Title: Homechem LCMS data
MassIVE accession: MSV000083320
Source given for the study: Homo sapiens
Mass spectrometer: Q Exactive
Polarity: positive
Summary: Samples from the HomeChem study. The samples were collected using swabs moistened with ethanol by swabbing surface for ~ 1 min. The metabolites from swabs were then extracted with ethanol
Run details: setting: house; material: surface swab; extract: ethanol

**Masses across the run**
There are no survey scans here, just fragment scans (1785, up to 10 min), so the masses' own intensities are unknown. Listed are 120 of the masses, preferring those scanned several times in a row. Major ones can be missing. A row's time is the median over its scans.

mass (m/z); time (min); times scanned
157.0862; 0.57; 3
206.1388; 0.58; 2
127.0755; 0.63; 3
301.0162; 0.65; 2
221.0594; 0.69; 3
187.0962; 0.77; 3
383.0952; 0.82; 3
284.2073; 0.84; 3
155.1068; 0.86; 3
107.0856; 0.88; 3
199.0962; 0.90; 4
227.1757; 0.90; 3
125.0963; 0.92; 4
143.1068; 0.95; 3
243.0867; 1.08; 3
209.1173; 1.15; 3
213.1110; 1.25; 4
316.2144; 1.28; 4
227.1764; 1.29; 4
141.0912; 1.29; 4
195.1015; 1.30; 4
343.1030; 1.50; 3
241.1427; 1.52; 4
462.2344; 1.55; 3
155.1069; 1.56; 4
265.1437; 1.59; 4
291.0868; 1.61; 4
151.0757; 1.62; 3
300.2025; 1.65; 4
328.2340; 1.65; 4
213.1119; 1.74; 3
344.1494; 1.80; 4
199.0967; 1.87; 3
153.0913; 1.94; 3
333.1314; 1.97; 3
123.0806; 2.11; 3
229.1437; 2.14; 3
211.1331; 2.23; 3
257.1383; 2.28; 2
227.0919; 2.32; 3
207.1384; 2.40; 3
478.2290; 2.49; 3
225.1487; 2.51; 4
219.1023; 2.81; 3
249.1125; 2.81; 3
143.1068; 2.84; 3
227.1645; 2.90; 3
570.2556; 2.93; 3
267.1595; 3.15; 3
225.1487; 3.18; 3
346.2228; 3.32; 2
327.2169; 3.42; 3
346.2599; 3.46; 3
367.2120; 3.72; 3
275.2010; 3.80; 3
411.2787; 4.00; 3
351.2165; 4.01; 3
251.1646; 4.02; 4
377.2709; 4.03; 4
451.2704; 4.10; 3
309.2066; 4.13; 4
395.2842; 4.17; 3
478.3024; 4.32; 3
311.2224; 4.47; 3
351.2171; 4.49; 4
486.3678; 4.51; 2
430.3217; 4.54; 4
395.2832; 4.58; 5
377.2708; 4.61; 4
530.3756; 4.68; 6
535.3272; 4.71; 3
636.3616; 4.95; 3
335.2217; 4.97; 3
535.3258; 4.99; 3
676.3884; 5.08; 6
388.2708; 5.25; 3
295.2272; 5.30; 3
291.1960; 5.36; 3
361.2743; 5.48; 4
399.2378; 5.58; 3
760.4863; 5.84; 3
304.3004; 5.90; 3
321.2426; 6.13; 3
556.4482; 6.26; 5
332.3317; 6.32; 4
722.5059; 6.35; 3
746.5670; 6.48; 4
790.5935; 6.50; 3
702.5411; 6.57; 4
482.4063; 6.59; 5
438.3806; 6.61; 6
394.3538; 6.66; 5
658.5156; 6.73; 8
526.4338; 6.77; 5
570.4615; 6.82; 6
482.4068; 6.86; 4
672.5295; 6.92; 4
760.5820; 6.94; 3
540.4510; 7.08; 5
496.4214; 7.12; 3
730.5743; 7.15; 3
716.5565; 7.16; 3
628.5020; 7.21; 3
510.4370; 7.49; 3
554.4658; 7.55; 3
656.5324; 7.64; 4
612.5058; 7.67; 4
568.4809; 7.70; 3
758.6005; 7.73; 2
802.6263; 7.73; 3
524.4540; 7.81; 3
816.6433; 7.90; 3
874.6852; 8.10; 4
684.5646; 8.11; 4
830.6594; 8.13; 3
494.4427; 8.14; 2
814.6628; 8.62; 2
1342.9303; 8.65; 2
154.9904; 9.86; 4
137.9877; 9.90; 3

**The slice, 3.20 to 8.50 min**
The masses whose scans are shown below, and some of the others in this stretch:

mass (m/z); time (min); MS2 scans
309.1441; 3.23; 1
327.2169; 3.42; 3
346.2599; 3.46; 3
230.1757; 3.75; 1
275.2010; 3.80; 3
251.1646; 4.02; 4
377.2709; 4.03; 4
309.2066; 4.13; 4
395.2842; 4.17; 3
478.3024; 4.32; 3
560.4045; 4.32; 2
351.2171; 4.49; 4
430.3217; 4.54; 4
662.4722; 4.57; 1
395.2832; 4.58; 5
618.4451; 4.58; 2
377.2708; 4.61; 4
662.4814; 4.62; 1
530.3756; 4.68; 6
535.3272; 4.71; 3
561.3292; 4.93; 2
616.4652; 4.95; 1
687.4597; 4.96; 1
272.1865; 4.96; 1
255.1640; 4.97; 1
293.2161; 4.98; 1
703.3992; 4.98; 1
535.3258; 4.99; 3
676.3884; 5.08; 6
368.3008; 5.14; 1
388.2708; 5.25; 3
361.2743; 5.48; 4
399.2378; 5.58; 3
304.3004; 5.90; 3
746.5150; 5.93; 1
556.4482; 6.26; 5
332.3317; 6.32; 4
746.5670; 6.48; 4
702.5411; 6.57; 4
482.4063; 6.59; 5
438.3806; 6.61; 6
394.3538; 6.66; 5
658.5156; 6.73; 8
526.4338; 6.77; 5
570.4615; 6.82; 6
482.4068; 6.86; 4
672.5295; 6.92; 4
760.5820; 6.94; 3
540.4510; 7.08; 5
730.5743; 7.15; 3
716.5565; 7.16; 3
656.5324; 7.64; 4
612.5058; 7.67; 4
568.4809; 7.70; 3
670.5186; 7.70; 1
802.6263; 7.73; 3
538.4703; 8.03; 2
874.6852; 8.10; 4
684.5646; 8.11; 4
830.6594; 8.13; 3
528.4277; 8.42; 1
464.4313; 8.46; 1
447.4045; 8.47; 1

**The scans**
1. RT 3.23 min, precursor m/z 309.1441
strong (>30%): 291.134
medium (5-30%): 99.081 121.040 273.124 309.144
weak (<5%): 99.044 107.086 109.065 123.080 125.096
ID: C15H21N2O5+; most likely C15H20N2O5 as [M+H]+. No structure assigned. Confidence 0.92.
Peak assignments:
m/z 309.144 C15H21N2O5+ (precursor)
m/z 291.134 C15H19N2O4+
m/z 273.124 C15H17N2O3+
m/z 121.040 C6H5N2O+
m/z 99.081 C6H11O+
m/z 99.044 C5H7O2+

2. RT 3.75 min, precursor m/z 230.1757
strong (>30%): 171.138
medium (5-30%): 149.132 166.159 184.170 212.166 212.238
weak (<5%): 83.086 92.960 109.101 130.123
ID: C12H24NO3+; most likely C12H23NO3 as [M+H]+. No structure assigned. Confidence 0.70.
Peak assignments:
m/z 184.170 C11H22NO+
m/z 171.138 C10H19O2+
m/z 166.159 C11H20N+
m/z 149.132 C11H17+
m/z 130.123 C7H16NO+

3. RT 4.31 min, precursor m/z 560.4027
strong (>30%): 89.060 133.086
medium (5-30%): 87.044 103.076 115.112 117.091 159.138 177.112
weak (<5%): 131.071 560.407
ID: C26H58NO11+; most likely C26H54O11 as [M+NH4]+. No structure assigned. Confidence 0.99. Likely class: Organooxygen compounds.
Peak assignments:
m/z 560.407 C26H58NO11+ (precursor)
m/z 177.112 C8H17O4+
m/z 159.138 C9H19O2+
m/z 133.086 C6H13O3+
m/z 131.071 C6H11O3+
m/z 117.091 C6H13O2+
m/z 115.112 C7H15O+
m/z 103.076 C5H11O2+
m/z 89.060 C4H9O2+
m/z 87.044 C4H7O2+

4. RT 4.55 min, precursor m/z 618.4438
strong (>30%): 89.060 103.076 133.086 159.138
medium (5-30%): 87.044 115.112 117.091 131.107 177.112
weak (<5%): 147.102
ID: C29H64NO12+; most likely C29H60O12 as [M+NH4]+. No structure assigned. Confidence 0.96.
Peak assignments:
m/z 177.112 C8H17O4+
m/z 159.138 C9H19O2+
m/z 147.102 C7H15O3+
m/z 133.086 C6H13O3+
m/z 131.107 C7H15O2+
m/z 117.091 C6H13O2+
m/z 115.112 C7H15O+
m/z 103.076 C5H11O2+
m/z 89.060 C4H9O2+
m/z 87.044 C4H7O2+

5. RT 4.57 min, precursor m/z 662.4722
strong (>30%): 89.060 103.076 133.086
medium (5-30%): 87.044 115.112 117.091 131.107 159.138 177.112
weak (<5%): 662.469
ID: C31H68NO13+; most likely C31H64O13 as [M+NH4]+. No structure assigned. Confidence 0.97.
Peak assignments:
m/z 662.469 C31H68NO13+ (precursor)
m/z 177.112 C8H17O4+
m/z 159.138 C9H19O2+
m/z 133.086 C6H13O3+
m/z 131.107 C7H15O2+
m/z 117.091 C6H13O2+
m/z 115.112 C7H15O+
m/z 103.076 C5H11O2+
m/z 89.060 C4H9O2+
m/z 87.044 C4H7O2+

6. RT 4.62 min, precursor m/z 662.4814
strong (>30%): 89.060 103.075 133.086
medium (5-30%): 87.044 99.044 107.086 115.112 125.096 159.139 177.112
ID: Fragments with one fitting formula: 159.139 C9H19O2+, 133.086 C6H13O3+, 125.096 C8H13O+, 115.112 C7H15O+, 107.086 C8H11+, 103.075 C5H11O2+, 99.044 C5H7O2+, 89.060 C4H9O2+, 87.044 C4H7O2+. Commonly read as 133.086 (polyethylene glycol unit), 89.060 (polyethylene glycol unit), though other structures fit.

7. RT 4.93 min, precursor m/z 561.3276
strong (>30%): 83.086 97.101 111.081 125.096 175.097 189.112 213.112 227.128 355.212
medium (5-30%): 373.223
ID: Best ion formula, uncertain: C28H49O11+.
Peak assignments:
m/z 373.223 C19H33O7+
m/z 355.212 C19H31O6+
m/z 227.128 C12H19O4+
m/z 213.112 C11H17O4+
m/z 189.112 C9H17O4+
m/z 175.097 C8H15O4+
m/z 125.096 C8H13O+
m/z 111.081 C7H11O+
m/z 97.101 C7H13+
m/z 83.086 C6H11+

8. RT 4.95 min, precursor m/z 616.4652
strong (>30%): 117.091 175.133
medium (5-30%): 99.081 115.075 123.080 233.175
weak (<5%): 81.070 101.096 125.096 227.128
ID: Tentatively PPG (10), CC(O)COC(C)COC(C)COC(C)COC(C)COC(C)COC(C)COC(C)COC(C)COC(C)CO (C30H62O11, [M+NH4]+). Confidence 0.69.
Peak assignments:
m/z 233.175 C12H25O4+
m/z 175.133 C9H19O3+
m/z 125.096 C8H13O+
m/z 123.080 C8H11O+
m/z 117.091 C6H13O2+
m/z 115.075 C6H11O2+
m/z 99.081 C6H11O+
Possible structures for C30H62O11 [M+NH4]+ (probability):
PPG (10), CC(O)COC(C)COC(C)COC(C)COC(C)COC(C)COC(C)COC(C)COC(C)COC(C)CO: 69%
CC(O)COC(C)COC(C)COC(C)COC(C)COCC(C)OCC(C)OCC(C)OCC(C)OCC(C)O: 7%
something else: 24%

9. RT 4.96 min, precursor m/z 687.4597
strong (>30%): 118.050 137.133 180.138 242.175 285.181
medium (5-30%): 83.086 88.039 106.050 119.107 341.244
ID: Candidate ion formulas, none certain: C39H63N2O8+, score 0.26. Fragments with one fitting formula: 137.133 C10H17+, 119.107 C6H15O2+, 118.050 C4H8NO3+, 106.050 C3H8NO3+, 88.039 C3H6NO2+, 83.086 C6H11+.

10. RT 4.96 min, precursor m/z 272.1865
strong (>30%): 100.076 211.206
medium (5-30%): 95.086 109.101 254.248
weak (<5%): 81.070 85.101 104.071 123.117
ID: Best ion formula, uncertain: C14H26NO4+.

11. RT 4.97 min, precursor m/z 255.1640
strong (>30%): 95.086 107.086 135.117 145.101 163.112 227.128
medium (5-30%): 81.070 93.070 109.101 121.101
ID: Fragments with one fitting formula: 135.117 C10H15+, 121.101 C9H13+, 109.101 C8H13+, 107.086 C8H11+, 95.086 C7H11+, 93.070 C7H9+, 81.070 C6H9+.

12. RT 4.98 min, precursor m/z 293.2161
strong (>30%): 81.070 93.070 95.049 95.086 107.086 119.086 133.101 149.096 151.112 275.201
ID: Fragments with one fitting formula: 93.070 C7H9+, 81.070 C6H9+.

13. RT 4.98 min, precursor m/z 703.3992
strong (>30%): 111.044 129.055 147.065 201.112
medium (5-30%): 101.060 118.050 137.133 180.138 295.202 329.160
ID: Candidate ion formulas, none certain: C38H59N2O8S+, score 0.42. Fragments with one fitting formula: 147.065 C6H11O4+, 137.133 C10H17+, 129.055 C6H9O3+, 118.050 C4H8NO3+, 111.044 C6H7O2+, 101.060 C5H9O2+.

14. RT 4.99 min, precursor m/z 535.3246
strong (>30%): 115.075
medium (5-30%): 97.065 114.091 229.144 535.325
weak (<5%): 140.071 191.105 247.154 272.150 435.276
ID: Fragments with one fitting formula: 115.075 C6H11O2+, 114.091 C6H12NO+, 97.065 C6H9O+.

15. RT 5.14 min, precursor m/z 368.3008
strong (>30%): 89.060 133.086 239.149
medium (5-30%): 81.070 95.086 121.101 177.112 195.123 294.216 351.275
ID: C18H42NO6+; most likely C18H38O6 as [M+NH4]+. No structure assigned. Confidence 0.96. Likely class: Organooxygen compounds.
Peak assignments:
m/z 351.275 C18H39O6+
m/z 239.149 C10H23O6+
m/z 195.123 C8H19O5+
m/z 177.112 C8H17O4+
m/z 133.086 C6H13O3+
m/z 121.101 C9H13+
m/z 95.086 C7H11+
m/z 89.060 C4H9O2+
m/z 81.070 C6H9+
Possible structures for C18H38O6 [M+NH4]+ (probability):
3,6,9,12,15-Pentaoxatricosan-1-ol, CCCCCCCCOCCOCCOCCOCCOCCO: 36%
something else: 64%

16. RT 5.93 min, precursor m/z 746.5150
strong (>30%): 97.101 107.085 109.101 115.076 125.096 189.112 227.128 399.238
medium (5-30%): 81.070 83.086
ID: Candidate ion formulas, none certain: C43H73NO7P+, score 0.23. Fragments with one fitting formula: 125.096 C8H13O+, 115.076 C6H11O2+, 109.101 C8H13+, 107.085 C8H11+, 97.101 C7H13+, 83.086 C6H11+, 81.070 C6H9+.

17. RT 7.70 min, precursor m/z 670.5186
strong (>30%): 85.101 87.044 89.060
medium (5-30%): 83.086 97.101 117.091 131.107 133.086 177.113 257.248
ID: Candidate ion formulas, none certain: C38H73NO6P+, score 0.59. Under C38H73NO6P+: fragment formulas: 257.248 C16H33O2+, 131.107 C7H15O2+, 117.091 C6H13O2+, 97.101 C7H13+, 87.044 C4H7O2+, 85.101 C6H13+, 83.086 C6H11+.

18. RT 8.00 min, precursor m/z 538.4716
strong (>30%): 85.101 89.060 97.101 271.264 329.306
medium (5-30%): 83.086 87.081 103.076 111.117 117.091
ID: Fragments with one fitting formula: 117.091 C6H13O2+, 111.117 C8H15+, 103.076 C5H11O2+, 97.101 C7H13+, 89.060 C4H9O2+, 87.081 C5H11O+, 85.101 C6H13+, 83.086 C6H11+. Commonly read as 89.060 (polyethylene glycol unit), though other structures fit.

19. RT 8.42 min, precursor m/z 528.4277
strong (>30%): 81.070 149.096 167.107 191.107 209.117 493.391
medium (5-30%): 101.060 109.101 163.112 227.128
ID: C30H58NO6+; most likely C30H54O6 as [M+NH4]+. No structure assigned. This scan alone may not settle the call. Confidence 0.86.
Peak assignments:
m/z 493.391 C30H53O5+
m/z 227.128 C12H19O4+
m/z 209.117 C12H17O3+
m/z 191.107 C12H15O2+
m/z 167.107 C10H15O2+
m/z 163.112 C11H15O+
m/z 149.096 C10H13O+
m/z 109.101 C8H13+
m/z 101.060 C5H9O2+
m/z 81.070 C6H9+

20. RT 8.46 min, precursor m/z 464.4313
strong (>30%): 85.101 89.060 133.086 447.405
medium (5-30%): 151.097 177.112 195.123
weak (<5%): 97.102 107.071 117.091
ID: Tentatively 2-[2-[2-(2-octadecoxyethoxy)ethoxy]ethoxy]ethanol, CCCCCCCCCCCCCCCCCCOCCOCCOCCOCCO or a related isomer (C26H54O5, [M+NH4]+). Confidence 0.69.
Peak assignments:
m/z 447.405 C26H55O5+
m/z 195.123 C8H19O5+
m/z 151.097 C6H15O4+
m/z 117.091 C6H13O2+
m/z 107.071 C4H11O3+
m/z 97.102 C7H13+
m/z 85.101 C6H13+

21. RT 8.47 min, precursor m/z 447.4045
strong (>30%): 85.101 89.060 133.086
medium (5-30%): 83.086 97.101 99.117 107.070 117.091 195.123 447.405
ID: Comes out with scan 20, and together they fit one molecule, C26H54O5, as [M+NH4]+ there and [M+H]+ here. The ion is then C26H55O5+.
Peak assignments:
m/z 447.405 C26H55O5+ (precursor)
m/z 195.123 C8H19O5+
m/z 117.091 C6H13O2+
m/z 107.070 C4H11O3+
m/z 99.117 C7H15+
m/z 97.101 C7H13+
m/z 85.101 C6H13+
m/z 83.086 C6H11+

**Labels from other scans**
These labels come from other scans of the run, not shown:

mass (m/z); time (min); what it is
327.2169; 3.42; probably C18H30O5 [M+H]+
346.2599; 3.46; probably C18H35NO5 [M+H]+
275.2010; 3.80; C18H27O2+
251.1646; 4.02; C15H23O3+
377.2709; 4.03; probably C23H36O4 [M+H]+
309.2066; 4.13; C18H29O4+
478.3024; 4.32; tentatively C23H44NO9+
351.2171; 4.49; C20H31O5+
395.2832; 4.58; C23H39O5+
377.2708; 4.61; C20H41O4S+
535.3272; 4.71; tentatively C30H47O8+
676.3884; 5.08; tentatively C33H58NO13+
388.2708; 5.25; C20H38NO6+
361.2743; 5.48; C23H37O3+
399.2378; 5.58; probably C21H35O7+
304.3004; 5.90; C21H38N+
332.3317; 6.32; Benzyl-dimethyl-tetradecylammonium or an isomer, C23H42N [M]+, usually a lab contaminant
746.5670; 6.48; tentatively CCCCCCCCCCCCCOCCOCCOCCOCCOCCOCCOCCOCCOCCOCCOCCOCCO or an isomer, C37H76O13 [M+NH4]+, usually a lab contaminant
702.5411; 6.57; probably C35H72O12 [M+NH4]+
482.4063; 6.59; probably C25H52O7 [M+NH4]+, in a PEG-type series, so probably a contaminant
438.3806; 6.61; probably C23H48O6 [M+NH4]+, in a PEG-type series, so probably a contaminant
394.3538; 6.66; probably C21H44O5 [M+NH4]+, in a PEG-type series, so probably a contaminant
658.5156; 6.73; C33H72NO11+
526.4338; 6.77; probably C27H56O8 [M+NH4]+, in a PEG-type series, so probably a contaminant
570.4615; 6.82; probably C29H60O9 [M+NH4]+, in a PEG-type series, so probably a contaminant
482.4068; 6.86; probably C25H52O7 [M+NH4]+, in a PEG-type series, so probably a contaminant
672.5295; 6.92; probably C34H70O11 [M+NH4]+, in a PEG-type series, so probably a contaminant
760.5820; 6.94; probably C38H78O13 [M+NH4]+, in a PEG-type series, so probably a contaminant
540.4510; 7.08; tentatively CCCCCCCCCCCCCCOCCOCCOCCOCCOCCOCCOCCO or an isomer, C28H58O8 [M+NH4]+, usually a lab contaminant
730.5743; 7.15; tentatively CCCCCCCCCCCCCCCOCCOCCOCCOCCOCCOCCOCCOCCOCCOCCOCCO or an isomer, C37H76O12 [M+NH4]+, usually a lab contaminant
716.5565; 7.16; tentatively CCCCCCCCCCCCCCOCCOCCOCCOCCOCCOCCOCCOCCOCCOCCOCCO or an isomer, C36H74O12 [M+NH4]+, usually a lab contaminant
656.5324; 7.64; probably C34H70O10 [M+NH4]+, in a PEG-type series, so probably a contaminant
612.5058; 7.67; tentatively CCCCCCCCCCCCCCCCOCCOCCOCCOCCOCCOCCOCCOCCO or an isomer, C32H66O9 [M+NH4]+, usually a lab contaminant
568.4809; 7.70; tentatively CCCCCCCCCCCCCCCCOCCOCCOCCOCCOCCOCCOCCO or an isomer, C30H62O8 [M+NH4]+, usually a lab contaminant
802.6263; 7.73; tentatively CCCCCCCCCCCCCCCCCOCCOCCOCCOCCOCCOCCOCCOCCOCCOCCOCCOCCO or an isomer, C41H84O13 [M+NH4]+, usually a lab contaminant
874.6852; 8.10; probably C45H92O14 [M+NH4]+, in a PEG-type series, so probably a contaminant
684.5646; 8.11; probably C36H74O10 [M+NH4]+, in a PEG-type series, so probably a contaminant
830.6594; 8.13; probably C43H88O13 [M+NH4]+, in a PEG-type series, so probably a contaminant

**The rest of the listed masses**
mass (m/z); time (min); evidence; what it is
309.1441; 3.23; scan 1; probably C15H20N2O5 [M+H]+
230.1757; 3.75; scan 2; probably C12H23NO3 [M+H]+
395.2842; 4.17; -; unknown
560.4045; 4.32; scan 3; probably C26H54O11 [M+NH4]+
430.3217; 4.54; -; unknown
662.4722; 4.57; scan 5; probably C31H64O13 [M+NH4]+, in a PEG-type series, so probably a contaminant
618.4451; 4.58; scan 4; probably C29H60O12 [M+NH4]+, in a PEG-type series, so probably a contaminant
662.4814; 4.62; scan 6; unknown
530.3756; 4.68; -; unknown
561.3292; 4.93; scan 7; tentatively C28H49O11+
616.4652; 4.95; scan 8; tentatively PPG (10), C30H62O11 [M+NH4]+, usually a lab contaminant
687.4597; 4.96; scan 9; unknown
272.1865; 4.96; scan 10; tentatively C14H26NO4+
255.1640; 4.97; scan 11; unknown
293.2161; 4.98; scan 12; unknown
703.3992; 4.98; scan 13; unknown
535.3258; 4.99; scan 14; unknown
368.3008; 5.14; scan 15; probably C18H38O6 [M+NH4]+
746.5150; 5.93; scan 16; unknown
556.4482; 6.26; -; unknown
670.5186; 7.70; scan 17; unknown
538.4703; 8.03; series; probably an ethoxylated polymer, in a series with steps of C2H4O
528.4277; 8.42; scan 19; probably C30H54O6 [M+NH4]+
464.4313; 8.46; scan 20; tentatively 2-[2-[2-(2-octadecoxyethoxy)ethoxy]ethoxy]ethanol or an isomer, C26H54O5 [M+NH4]+, usually a lab contaminant
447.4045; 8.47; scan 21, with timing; probably [M+H]+ of the molecule that gives 464.4313 (C26H54O5), usually a lab contaminant

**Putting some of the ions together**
- At 8.46 min, 2 masses probably come from one molecule, tentatively 2-[2-[2-(2-octadecoxyethoxy)ethoxy]ethoxy]ethanol or an isomer (C26H54O5), usually a lab contaminant: 464.4313 [M+NH4]+ and 447.4045 [M+H]+.